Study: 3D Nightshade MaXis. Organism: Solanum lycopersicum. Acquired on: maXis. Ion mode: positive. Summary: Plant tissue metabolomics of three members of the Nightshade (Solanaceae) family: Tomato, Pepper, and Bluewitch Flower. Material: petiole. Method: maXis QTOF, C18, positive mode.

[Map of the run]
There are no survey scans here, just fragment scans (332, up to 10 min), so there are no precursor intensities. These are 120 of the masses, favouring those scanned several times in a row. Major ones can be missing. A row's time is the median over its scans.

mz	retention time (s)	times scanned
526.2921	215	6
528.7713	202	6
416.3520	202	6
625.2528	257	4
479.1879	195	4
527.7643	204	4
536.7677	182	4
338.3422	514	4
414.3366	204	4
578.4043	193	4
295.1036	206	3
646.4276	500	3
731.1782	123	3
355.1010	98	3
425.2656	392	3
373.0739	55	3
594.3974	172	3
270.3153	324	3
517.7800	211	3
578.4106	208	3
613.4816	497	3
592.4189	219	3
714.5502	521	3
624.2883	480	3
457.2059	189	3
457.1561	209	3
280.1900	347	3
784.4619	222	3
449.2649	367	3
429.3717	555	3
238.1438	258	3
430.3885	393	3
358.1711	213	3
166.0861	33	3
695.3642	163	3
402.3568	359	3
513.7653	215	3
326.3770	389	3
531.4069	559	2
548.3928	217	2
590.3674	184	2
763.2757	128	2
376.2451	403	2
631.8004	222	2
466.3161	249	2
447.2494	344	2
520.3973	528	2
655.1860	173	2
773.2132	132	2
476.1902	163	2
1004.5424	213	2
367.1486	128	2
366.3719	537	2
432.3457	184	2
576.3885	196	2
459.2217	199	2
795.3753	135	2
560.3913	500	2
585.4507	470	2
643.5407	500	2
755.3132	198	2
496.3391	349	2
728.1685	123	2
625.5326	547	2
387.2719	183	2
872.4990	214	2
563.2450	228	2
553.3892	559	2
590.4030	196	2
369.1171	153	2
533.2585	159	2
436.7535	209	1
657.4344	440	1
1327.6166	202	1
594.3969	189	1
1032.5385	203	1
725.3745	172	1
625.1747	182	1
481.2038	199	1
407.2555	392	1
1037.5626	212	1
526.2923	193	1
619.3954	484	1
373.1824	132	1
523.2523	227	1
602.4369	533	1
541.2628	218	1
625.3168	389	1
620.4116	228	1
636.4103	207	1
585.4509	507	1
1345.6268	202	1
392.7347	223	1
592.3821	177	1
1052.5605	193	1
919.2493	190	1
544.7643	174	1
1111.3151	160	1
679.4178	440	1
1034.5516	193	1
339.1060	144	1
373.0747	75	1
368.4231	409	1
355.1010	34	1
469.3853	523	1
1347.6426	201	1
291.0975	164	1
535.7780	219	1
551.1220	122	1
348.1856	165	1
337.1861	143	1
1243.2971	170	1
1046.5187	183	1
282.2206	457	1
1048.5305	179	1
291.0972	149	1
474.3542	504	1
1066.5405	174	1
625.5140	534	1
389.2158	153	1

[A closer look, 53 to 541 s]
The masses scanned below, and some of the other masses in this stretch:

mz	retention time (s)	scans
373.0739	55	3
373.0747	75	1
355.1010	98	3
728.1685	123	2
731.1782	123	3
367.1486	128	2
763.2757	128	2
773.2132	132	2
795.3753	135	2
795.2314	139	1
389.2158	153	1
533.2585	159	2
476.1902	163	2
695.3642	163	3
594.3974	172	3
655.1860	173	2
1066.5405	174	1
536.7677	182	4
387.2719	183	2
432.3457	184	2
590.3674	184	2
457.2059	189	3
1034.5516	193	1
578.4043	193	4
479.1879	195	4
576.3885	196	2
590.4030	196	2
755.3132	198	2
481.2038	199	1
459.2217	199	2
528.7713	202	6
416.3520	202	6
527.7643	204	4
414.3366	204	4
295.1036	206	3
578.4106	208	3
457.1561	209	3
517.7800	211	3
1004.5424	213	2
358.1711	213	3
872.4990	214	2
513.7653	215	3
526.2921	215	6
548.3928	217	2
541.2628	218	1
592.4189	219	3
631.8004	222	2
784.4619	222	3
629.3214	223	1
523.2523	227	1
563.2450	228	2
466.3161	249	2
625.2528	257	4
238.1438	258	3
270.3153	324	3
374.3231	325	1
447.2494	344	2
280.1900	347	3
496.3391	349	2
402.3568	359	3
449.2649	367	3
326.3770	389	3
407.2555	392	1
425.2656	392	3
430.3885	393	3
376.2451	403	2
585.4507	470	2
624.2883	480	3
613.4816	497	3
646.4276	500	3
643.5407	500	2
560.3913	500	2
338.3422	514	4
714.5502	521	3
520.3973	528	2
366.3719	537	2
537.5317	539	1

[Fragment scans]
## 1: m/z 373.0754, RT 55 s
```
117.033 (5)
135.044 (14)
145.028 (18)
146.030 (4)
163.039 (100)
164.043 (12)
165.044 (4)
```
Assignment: Likely formula C15H16O11 ([M+H]+, ion C15H17O11+). (p = 0.99).
Chance of each structure for C15H16O11 [M+H]+: 0.48 2-O-caffeoylglucaric acid, O=C(C=Cc1ccc(O)c(O)c1)OC(C(=O)O)C(O)C(O)C(O)C(=O)O; 0.08 2-caffeoylaltraric acid, O=C(O)C(O)C(O)C(O)C(O)(C(=O)O)C(=O)C=Cc1ccc(O)c(O)c1; 0.04 O=C(C=Cc1ccc(O)c(O)c1)OC(=O)C(O)C(O)C(O)C(O)C(=O)O; 0.40 something else
Fragment ions: 117.033 C8H5O+; 135.044 C8H7O2+; 145.028 C9H5O2+; 163.039 C9H7O3+

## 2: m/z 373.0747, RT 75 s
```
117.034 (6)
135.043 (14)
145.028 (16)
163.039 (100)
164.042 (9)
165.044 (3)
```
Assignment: Likely formula C15H16O11 ([M+H]+, ion C15H17O11+). (p = 0.99).
Chance of each structure for C15H16O11 [M+H]+: 0.48 2-O-caffeoylglucaric acid, O=C(C=Cc1ccc(O)c(O)c1)OC(C(=O)O)C(O)C(O)C(O)C(=O)O; 0.08 2-caffeoylaltraric acid, O=C(O)C(O)C(O)C(O)C(O)(C(=O)O)C(=O)C=Cc1ccc(O)c(O)c1; 0.04 O=C(C=Cc1ccc(O)c(O)c1)OC(=O)C(O)C(O)C(O)C(O)C(=O)O; 0.40 something else
Fragment ions: 117.034 C8H5O+; 135.043 C8H7O2+; 145.028 C9H5O2+; 163.039 C9H7O3+

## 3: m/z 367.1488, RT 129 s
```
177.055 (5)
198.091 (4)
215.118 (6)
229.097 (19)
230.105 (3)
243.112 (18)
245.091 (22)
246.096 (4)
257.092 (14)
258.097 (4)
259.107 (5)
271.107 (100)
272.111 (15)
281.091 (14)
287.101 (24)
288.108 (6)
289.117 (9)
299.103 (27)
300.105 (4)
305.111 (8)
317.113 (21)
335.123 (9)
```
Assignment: Likely formula C17H22N2O7 ([M+H]+, ion C17H23N2O7+). (p = 0.96).
Fragment ions: 177.055 C10H9O3+; 215.118 C13H15N2O+; 229.097 C13H13N2O2+; 243.112 C14H15N2O2+; 245.091 C13H13N2O3+; 257.092 C14H13N2O3+; 259.107 C14H15N2O3+; 271.107 C15H15N2O3+; 281.091 C16H13N2O3+; 287.101 C15H15N2O4+; 288.108 C12H18NO7+; 289.117 C15H17N2O4+; 299.103 C16H15N2O4+; 317.113 C16H17N2O5+; 335.123 C16H19N2O6+

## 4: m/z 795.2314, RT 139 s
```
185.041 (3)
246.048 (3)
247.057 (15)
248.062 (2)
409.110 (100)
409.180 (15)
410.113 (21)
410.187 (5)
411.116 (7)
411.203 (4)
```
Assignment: Composition C34H44NaO20+; not identified further. (p = 0.97).
Fragment ions: 247.057 C11H12NaO5+

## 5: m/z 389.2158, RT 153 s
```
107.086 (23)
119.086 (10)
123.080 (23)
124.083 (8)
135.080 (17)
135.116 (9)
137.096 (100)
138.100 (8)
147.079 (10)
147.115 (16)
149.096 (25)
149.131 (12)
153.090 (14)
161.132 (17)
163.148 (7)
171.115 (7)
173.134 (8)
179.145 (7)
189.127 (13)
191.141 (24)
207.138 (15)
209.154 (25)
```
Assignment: Likely formula C19H32O8 ([M+H]+, ion C19H33O8+). (p = 0.94).
Fragment ions: 107.086 C8H11+; 119.086 C9H11+; 123.080 C8H11O+; 135.080 C9H11O+; 135.116 C10H15+; 137.096 C9H13O+; 147.079 C10H11O+; 149.096 C10H13O+; 153.090 C9H13O2+; 161.132 C12H17+; 163.148 C12H19+; 173.134 C13H17+; 189.127 C13H17O+; 207.138 C13H19O2+; 209.154 C13H21O2+

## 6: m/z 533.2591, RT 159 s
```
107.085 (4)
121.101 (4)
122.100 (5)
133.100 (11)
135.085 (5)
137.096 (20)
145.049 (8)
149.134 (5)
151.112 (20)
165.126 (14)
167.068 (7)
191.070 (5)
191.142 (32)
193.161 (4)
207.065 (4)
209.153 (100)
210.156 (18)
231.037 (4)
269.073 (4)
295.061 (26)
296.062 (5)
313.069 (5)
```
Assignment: Likely formula C25H40O12 ([M+H]+, ion C25H41O12+). (p = 0.96).
Fragment ions: 107.085 C8H11+; 121.101 C9H13+; 133.100 C10H13+; 137.096 C9H13O+; 145.049 C6H9O4+; 151.112 C10H15O+; 165.126 C11H17O+; 191.070 C11H11O3+; 191.142 C13H19O+; 207.065 C11H11O4+; 209.153 C13H21O2+

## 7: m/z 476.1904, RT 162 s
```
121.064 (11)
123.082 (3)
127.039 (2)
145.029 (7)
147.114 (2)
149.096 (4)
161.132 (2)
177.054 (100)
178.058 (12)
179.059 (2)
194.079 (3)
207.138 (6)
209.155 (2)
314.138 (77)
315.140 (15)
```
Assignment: Likely formula C24H29NO9 ([M+H]+, ion C24H30NO9+). (p = 0.97).
Chance of each structure for C24H29NO9 [M+H]+: 0.47 COc1cc(C=CC(=O)NCCc2ccc(O)cc2)ccc1OC1OC(CO)C(O)C(O)C1O; 0.30 N-feruloyl tyramine-4-O-glucoside, COc1cc(C=CC(=O)NCCc2ccc(OC3OC(CO)C(O)C(O)C3O)cc2)ccc1O; 0.23 something else
Fragment ions: 121.064 C8H9O+; 145.029 C9H5O2+; 149.096 C10H13O+; 177.054 C10H9O3+; 207.138 C13H19O2+; 314.138 C18H20NO4+

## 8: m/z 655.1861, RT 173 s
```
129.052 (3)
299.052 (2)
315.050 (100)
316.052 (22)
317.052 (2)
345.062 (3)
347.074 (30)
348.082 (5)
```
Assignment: Composition C29H35O17+; not identified further. (p = 1.00). Likely class: Flavonoids.
Fragment ions: 315.050 C16H11O7+; 347.074 C17H15O8+

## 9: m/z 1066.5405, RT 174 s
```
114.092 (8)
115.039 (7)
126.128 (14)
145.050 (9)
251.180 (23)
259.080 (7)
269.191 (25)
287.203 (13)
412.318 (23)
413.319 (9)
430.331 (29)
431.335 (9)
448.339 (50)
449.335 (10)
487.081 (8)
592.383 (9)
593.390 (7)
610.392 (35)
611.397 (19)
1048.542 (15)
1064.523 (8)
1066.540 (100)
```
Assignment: Likely formula C50H83NO23 ([M+H]+, ion C50H84NO23+). (p = 0.94).
Chance of each structure for C50H83NO23 [M+H]+: 0.10 CC1CCC2(NC1)OC1CC3C4CC(O)C5(O)CC(OC6OC(CO)C(OC7OC(CO)C(O)C(OC8OCC(O)C(O)C8O)C7OC7OC(CO)C(O)C(O)C7O)C(O)C6O)CCC5(C)C4CCC3(C)C1C2C (in silico); 0.05 CC1CCC2(NC1)OC1CC3C4CC(O)C5CC(OC6OC(CO)C(OC7OC(CO)C(O)C(OC8OCC(O)C(O)C8O)C7OC7OC(CO)C(O)C(O)C7O)C(O)C6O)C(O)CC5(C)C4CCC3(C)C1C2C (in silico); 0.03 CC1CNC2C(C)C3C(CC4C5CCC6CC(OC7OC(CO)C(OC8OC(CO)C(O)C(OC9OCC(O)C(O)C9O)C8OC8OC(CO)C(O)C(O)C8O)C(O)C7O)CCC6(C)C5CCC43C)OC2(O)C1O; 0.82 something else
Fragment ions: 114.092 C6H12NO+; 115.039 C5H7O3+; 126.128 C8H16N+; 145.050 C6H9O4+; 251.180 C19H23+; 259.080 C11H15O7+; 269.191 C19H25O+; 287.203 C19H27O2+; 430.331 C27H44NO3+; 592.383 C33H54NO8+; 593.390 C30H57O11+; 1066.540 precursor

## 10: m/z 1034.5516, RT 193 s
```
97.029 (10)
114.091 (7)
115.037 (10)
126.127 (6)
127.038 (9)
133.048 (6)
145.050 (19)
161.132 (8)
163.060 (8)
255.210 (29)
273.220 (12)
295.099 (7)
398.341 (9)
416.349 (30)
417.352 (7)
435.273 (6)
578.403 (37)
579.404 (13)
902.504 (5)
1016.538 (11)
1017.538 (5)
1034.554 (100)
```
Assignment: Composition C50H84NO21+; not identified further. (p = 1.00).
Fragment ions: 97.029 C5H5O2+; 114.091 C6H12NO+; 126.127 C8H16N+; 127.038 C6H7O3+; 145.050 C6H9O4+; 161.132 C12H17+; 163.060 C6H11O5+; 255.210 C19H27+; 273.220 C19H29O+; 398.341 C27H44NO+; 435.273 C25H39O6+; 578.403 C33H56NO7+; 1016.538 C50H82NO20+; 1034.554 precursor

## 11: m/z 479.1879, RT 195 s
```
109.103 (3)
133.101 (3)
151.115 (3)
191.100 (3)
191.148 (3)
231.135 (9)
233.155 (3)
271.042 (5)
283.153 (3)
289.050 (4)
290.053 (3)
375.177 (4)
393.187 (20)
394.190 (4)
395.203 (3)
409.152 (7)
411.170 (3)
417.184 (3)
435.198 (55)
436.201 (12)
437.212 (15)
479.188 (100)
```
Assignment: Likely formula C22H32O10 ([M+Na]+, ion C22H32NaO10+). (p = 0.94).
Chance of each structure for C22H32O10 [M+Na]+: 0.19 CC1=CC(=O)CC(C)(C)C1C=CC(C)OC1OC(COC(=O)CC(=O)O)C(O)C(O)C1O (in silico); 0.81 something else
Fragment ions: 133.101 C10H13+; 231.135 C13H20NaO2+; 233.155 C15H21O2+; 271.042 C9H12NaO8+; 375.177 C19H28NaO6+; 393.187 C19H30NaO7+; 409.152 C20H25O9+; 435.198 C21H32NaO8+; 479.188 precursor

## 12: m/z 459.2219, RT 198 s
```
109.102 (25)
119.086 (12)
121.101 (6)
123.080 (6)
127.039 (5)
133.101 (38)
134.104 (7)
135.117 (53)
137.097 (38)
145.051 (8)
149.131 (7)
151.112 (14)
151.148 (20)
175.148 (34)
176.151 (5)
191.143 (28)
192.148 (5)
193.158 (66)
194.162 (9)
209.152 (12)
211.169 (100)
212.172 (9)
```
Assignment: Tentatively CC1=CC(=O)CC(C)(C)C1CCC(C)OC1OC(COC(=O)CC(=O)O)C(O)C(O)C1O or a related isomer (C22H34O10, [M+H]+). (p = 0.66). Likely class: Fatty Acyls.
Fragment ions: 109.102 C8H13+; 119.086 C9H11+; 121.101 C9H13+; 123.080 C8H11O+; 127.039 C6H7O3+; 133.101 C10H13+; 135.117 C10H15+; 137.097 C9H13O+; 145.051 C6H9O4+; 149.131 C11H17+; 151.112 C10H15O+; 151.148 C11H19+; 175.148 C13H19+; 191.143 C13H19O+; 193.158 C13H21O+; 209.152 C13H21O2+; 211.169 C13H23O2+

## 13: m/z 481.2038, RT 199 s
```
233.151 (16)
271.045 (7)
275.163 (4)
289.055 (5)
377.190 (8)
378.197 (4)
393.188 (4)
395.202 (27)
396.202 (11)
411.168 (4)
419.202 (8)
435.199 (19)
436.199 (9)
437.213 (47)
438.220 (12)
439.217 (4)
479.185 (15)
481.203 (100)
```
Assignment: Appears at about the same time as scan 12, and the two masses fit one molecule, C22H34O10, as [M+H]+ there and [M+Na]+ here. So this ion is probably C22H34NaO10+.
Fragment ions: 233.151 C13H22NaO2+; 271.045 C11H11O8+; 395.202 C19H32NaO7+; 411.168 C20H27O9+; 419.202 C21H32NaO7+; 435.199 C21H32NaO8+; 437.213 C21H34NaO8+; 481.203 precursor

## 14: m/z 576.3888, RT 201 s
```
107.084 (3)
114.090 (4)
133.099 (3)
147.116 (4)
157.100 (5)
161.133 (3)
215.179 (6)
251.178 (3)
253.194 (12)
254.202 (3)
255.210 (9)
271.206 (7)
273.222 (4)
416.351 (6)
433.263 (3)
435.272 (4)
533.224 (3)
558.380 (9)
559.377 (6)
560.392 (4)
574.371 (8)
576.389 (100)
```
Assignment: Composition C33H54NO7+; not identified further. (p = 0.98).
Fragment ions: 107.084 C8H11+; 147.116 C11H15+; 157.100 C12H13+; 161.133 C12H17+; 215.179 C16H23+; 251.178 C19H23+; 253.194 C19H25+; 255.210 C19H27+; 271.206 C19H27O+; 273.222 C19H29O+; 416.351 C27H46NO2+; 435.272 C25H39O6+; 558.380 C33H52NO6+; 576.389 precursor

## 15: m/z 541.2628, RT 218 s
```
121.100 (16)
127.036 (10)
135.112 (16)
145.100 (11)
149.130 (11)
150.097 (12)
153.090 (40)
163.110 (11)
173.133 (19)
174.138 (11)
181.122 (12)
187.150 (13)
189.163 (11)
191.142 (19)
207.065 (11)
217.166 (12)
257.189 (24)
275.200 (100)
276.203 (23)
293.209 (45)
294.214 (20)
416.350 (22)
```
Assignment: Likely formula C27H40O11 ([M+H]+, ion C27H41O11+). (p = 0.75).
Fragment ions: 121.100 C9H13+; 145.100 C11H13+; 173.133 C13H17+; 181.122 C11H17O2+; 189.163 C14H21+; 191.142 C13H19O+; 207.065 C11H11O4+; 257.189 C18H25O+; 275.200 C18H27O2+; 293.209 C18H29O3+

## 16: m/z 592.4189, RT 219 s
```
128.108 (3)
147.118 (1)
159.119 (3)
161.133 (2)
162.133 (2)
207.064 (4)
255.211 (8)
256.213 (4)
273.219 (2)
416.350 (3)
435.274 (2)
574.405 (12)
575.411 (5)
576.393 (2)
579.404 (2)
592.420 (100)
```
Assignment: Likely formula C34H57NO7 ([M+H]+, ion C34H58NO7+).

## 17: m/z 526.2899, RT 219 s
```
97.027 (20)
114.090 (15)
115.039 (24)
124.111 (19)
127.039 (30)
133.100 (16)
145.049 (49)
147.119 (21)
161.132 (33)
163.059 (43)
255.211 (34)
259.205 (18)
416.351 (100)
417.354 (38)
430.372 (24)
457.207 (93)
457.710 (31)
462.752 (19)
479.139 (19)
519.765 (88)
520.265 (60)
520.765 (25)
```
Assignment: By mass alone: 161.132 C12H17+. Formula: undetermined. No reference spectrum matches.

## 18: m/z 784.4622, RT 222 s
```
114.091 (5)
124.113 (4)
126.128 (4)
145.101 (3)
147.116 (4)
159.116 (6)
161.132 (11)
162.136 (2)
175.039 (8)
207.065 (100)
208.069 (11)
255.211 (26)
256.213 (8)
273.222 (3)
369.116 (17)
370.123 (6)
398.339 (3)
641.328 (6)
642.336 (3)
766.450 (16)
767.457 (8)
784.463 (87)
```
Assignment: Likely formula C44H65NO11 ([M+H]+, ion C44H66NO11+). (p = 0.92).
Chance of each structure for C44H65NO11 [M+H]+: 0.14 COc1cc(C=CC(=O)OCC2OC(OC3CCC4(C)C(CCC5C4CCC4(C)C5CC5OC6(CCC(C)CN6)C(C)C54)C3)C(O)C(O)C2O)cc(OC)c1O (in silico); 0.05 COc1cc(C=CC(=O)OC2C(OC3CCC4(C)C(CCC5C4CCC4(C)C5CC5OC6(CCC(C)CN6)C(C)C54)C3)OC(CO)C(O)C2O)cc(OC)c1O (in silico); 0.81 something else
Fragment ions: 114.091 C6H12NO+; 147.116 C11H15+; 159.116 C12H15+; 161.132 C12H17+; 175.039 C10H7O3+; 207.065 C11H11O4+; 255.211 C19H27+; 369.116 C17H21O9+; 370.123 C27H16NO+; 641.328 C36H49O10+; 766.450 C44H64NO10+; 784.463 precursor

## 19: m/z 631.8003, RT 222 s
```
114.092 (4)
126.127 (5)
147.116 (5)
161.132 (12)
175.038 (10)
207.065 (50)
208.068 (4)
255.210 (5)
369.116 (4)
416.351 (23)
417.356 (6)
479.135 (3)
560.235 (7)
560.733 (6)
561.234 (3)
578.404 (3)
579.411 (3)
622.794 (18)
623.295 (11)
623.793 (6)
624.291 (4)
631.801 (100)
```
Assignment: By mass alone: 161.132 C12H17+, 126.127 C8H16N+, 114.092 C6H12NO+. Formula: undetermined. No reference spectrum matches.

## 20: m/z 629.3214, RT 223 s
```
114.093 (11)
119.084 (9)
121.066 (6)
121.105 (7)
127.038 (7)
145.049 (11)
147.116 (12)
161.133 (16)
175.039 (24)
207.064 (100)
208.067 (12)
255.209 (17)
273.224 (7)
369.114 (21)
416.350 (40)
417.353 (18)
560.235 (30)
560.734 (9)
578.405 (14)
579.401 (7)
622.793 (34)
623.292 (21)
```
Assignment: By mass alone: 161.133 C12H17+, 121.066 C8H9O+. Formula: undetermined. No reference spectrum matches.

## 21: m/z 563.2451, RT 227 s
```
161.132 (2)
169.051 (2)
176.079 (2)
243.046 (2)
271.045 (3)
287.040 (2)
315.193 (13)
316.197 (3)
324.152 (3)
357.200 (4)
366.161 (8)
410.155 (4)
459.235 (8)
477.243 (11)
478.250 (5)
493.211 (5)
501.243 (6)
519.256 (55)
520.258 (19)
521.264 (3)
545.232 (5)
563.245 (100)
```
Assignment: Likely formula C27H40O11 ([M+Na]+, ion C27H40NaO11+). (p = 0.95).
Fragment ions: 271.045 C11H11O8+; 477.243 C24H38NaO8+; 493.211 C25H33O10+; 501.243 C26H38NaO8+; 519.256 C26H40NaO9+; 545.232 C27H38NaO10+; 563.245 precursor

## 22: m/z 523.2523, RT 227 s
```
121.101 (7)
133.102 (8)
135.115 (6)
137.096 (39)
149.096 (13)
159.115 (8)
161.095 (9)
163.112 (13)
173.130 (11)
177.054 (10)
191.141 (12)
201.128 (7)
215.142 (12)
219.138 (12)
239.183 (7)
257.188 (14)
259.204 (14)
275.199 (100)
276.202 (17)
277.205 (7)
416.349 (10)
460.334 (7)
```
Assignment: Best ion formula, uncertain: C27H39O10+. (p = 0.65).
Chance of each structure for C27H38O10 [M+H]+: 0.12 CC(C=CC1=C(C)C(=O)CCC1(C)C)=CC=CC(C)OC1OC(COC(=O)CC(=O)O)C(O)C(O)C1O (in silico); 0.88 something else
Fragment ions: 121.101 C9H13+; 133.102 C10H13+; 137.096 C9H13O+; 149.096 C10H13O+; 161.095 C11H13O+; 163.112 C11H15O+; 177.054 C10H9O3+; 201.128 C14H17O+; 215.142 C15H19O+; 219.138 C14H19O2+; 257.188 C18H25O+; 259.204 C18H27O+; 275.199 C18H27O2+

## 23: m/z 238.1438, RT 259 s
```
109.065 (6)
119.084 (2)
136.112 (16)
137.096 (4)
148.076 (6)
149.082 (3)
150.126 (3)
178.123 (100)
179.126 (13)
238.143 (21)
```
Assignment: Likely formula C13H19NO3 ([M+H]+, ion C13H20NO3+). (p = 0.86).
Fragment ions: 109.065 C7H9O+; 136.112 C9H14N+; 148.076 C9H10NO+; 178.123 C11H16NO+; 238.143 precursor

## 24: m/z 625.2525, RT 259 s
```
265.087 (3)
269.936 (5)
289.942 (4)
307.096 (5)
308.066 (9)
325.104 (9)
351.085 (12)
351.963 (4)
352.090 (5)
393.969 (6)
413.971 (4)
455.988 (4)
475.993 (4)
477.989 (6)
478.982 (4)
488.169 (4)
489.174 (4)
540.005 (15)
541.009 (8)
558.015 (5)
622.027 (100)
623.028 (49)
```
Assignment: Best ion formula, uncertain: C36H37N2O8+. Much of the strong signal is not assigned to this ion.

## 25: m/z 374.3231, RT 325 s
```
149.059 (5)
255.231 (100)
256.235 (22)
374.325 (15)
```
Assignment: Tentatively bis(2-hydroxyethyl)-methyl-(2-tetradecanoyloxyethyl)azanium, CCCCCCCCCCCCCC(=O)OCC[N+](C)(CCO)CCO or a related isomer (C21H44NO4, [M]+). (p = 0.51).
Fragment ions: 255.231 C16H31O2+; 374.325 precursor

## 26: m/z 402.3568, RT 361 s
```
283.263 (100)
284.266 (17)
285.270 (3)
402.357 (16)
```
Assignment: [M]+ of C23H48NO4; probably 2-hexadecanoyloxyethyl-bis(2-hydroxyethyl)-methylazanium, CCCCCCCCCCCCCCCC(=O)OCC[N+](C)(CCO)CCO or a near isomer. (p = 0.70).
Fragment ions: 283.263 C18H35O2+; 402.357 precursor

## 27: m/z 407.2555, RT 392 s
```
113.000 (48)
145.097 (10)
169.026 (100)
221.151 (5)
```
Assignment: Composition C20H40O6P+; not identified further. Another ion of the same compound would help confirm this. (p = 0.95).
Fragment ions: 113.000 CH6O4P+; 169.026 C4H10O5P+

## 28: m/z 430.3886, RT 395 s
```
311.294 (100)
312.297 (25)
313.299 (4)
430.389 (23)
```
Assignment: Tentatively bis(2-hydroxyethyl)-methyl-(2-octadecanoyloxyethyl)azanium, CCCCCCCCCCCCCCCCCC(=O)OCC[N+](C)(CCO)CCO or a related isomer (C25H52NO4, [M]+). (p = 0.62).
Fragment ions: 311.294 C20H39O2+; 430.389 precursor

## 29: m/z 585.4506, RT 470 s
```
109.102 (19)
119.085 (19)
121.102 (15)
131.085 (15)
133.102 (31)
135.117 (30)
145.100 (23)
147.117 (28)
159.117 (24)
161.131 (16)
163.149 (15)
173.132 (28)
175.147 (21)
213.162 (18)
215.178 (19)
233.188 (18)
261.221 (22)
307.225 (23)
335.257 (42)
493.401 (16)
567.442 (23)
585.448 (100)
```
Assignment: Composition C37H61O5+; not identified further. (p = 1.00).
Fragment ions: 109.102 C8H13+; 119.085 C9H11+; 121.102 C9H13+; 131.085 C10H11+; 133.102 C10H13+; 135.117 C10H15+; 147.117 C11H15+; 159.117 C12H15+; 163.149 C12H19+; 173.132 C13H17+; 175.147 C13H19+; 213.162 C16H21+; 215.178 C16H23+; 233.188 C16H25O+; 261.221 C18H29O+; 307.225 C19H31O3+; 335.257 C21H35O3+; 493.401 C34H53O2+; 567.442 C37H59O4+; 585.448 precursor

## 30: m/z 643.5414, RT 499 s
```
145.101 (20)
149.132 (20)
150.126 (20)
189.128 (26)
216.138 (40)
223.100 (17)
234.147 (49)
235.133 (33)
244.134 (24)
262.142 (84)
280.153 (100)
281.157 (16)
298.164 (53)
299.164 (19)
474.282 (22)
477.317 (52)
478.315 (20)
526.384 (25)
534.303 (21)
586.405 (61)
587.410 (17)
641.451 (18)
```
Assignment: Formula: undetermined. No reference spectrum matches.

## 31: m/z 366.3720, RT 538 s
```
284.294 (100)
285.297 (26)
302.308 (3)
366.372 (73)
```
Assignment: Composition C24H48NO+; not identified further. (p = 0.99).
Chance of each structure for C24H47NO [M+H]+: 0.22 N-cyclohexyloctadecanamide, CCCCCCCCCCCCCCCCCC(=O)NC1CCCCC1; 0.05 N-cyclohexyl-7-ethyl-2-pentylundecanamide, CCCCCC(CCCCC(CC)CCCC)C(=O)NC1CCCCC1; 0.03 N-(3-ethylcyclobutyl)octadecanamide, CCCCCCCCCCCCCCCCCC(=O)NC1CC(CC)C1; 0.70 something else
Fragment ions: 284.294 C18H38NO+; 366.372 precursor

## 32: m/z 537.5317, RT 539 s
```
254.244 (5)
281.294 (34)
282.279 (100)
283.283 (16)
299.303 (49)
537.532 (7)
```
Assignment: Tentatively N-[2-(hexadecanoylamino)ethyl]hexadecanamide, CCCCCCCCCCCCCCCC(=O)NCCNC(=O)CCCCCCCCCCCCCCC or a related isomer (C34H68N2O2, [M+H]+). (p = 0.68).
Fragment ions: 281.294 C18H37N2+; 282.279 C18H36NO+; 537.532 precursor

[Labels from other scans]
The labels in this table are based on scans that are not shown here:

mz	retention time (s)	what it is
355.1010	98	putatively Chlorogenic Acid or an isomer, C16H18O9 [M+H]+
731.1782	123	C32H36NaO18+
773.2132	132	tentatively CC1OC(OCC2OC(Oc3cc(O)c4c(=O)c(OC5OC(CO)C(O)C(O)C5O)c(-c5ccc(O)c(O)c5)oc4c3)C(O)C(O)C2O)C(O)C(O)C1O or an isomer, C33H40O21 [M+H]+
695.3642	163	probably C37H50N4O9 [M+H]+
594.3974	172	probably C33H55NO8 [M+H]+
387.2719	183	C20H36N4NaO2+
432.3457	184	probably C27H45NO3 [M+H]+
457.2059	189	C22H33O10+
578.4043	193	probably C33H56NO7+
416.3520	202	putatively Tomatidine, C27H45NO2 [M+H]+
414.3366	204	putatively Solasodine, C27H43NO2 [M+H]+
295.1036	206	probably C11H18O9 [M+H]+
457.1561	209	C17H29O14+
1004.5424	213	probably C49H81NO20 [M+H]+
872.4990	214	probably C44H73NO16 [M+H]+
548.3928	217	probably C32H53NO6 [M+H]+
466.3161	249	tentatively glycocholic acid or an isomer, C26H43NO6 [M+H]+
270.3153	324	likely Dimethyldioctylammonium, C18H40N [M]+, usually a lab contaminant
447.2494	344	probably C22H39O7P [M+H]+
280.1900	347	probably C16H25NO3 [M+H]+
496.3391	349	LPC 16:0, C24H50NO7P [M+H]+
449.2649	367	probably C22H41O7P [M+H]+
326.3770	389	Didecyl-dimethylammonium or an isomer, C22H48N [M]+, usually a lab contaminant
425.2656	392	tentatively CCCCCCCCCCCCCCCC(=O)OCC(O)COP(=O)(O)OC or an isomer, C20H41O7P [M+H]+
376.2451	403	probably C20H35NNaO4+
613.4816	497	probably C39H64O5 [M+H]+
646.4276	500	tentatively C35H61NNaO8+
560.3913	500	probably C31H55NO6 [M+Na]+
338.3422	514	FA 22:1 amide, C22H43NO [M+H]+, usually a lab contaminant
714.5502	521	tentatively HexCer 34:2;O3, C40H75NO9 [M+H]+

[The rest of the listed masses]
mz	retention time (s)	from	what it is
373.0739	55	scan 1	probably C15H16O11 [M+H]+
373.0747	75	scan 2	probably C15H16O11 [M+H]+
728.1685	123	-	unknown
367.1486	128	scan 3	probably C17H22N2O7 [M+H]+
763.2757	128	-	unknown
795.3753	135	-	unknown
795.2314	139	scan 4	C34H44NaO20+
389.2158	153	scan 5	probably C19H32O8 [M+H]+
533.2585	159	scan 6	probably C25H40O12 [M+H]+
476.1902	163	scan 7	probably C24H29NO9 [M+H]+
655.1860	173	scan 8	C29H35O17+
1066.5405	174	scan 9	probably C50H83NO23 [M+H]+
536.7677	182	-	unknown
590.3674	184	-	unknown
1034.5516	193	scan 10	C50H84NO21+
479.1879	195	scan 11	probably C22H32O10 [M+Na]+
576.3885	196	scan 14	C33H54NO7+
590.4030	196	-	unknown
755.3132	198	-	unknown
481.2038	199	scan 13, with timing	probably [M+Na]+ of the molecule that gives 459.2217 (C22H34O10)
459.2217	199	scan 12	tentatively CC1=CC(=O)CC(C)(C)C1CCC(C)OC1OC(COC(=O)CC(=O)O)C(O)C(O)C1O or an isomer, C22H34O10 [M+H]+
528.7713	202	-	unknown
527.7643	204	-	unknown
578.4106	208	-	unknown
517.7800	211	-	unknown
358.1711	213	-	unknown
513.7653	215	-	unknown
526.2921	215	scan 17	unknown
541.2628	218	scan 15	probably C27H40O11 [M+H]+
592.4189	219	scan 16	probably C34H57NO7 [M+H]+
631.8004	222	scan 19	unknown
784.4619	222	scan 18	probably C44H65NO11 [M+H]+
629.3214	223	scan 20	unknown
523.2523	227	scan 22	tentatively C27H39O10+
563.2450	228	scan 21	probably C27H40O11 [M+Na]+
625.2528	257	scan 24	tentatively C36H37N2O8+ (the spectrum may be mixed)
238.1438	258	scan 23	probably C13H19NO3 [M+H]+
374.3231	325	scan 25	tentatively bis(2-hydroxyethyl)-methyl-(2-tetradecanoyloxyethyl)azanium or an isomer, C21H44NO4 [M]+, usually a lab contaminant
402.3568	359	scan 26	likely 2-hexadecanoyloxyethyl-bis(2-hydroxyethyl)-methylazanium or an isomer, C23H48NO4 [M]+, usually a lab contaminant
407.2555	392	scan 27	probably C20H40O6P+
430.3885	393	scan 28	tentatively bis(2-hydroxyethyl)-methyl-(2-octadecanoyloxyethyl)azanium or an isomer, C25H52NO4 [M]+, usually a lab contaminant
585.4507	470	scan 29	C37H61O5+
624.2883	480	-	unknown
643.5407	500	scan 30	unknown
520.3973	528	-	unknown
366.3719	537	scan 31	C24H48NO+
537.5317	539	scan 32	tentatively N-[2-(hexadecanoylamino)ethyl]hexadecanamide or an isomer, C34H68N2O2 [M+H]+, usually a lab contaminant

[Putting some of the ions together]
- At 199 s, 2 masses probably come from one molecule, tentatively CC1=CC(=O)CC(C)(C)C1CCC(C)OC1OC(COC(=O)CC(=O)O)C(O)C(O)C1O or an isomer (C22H34O10): 459.2217 [M+H]+ and 481.2038 [M+Na]+.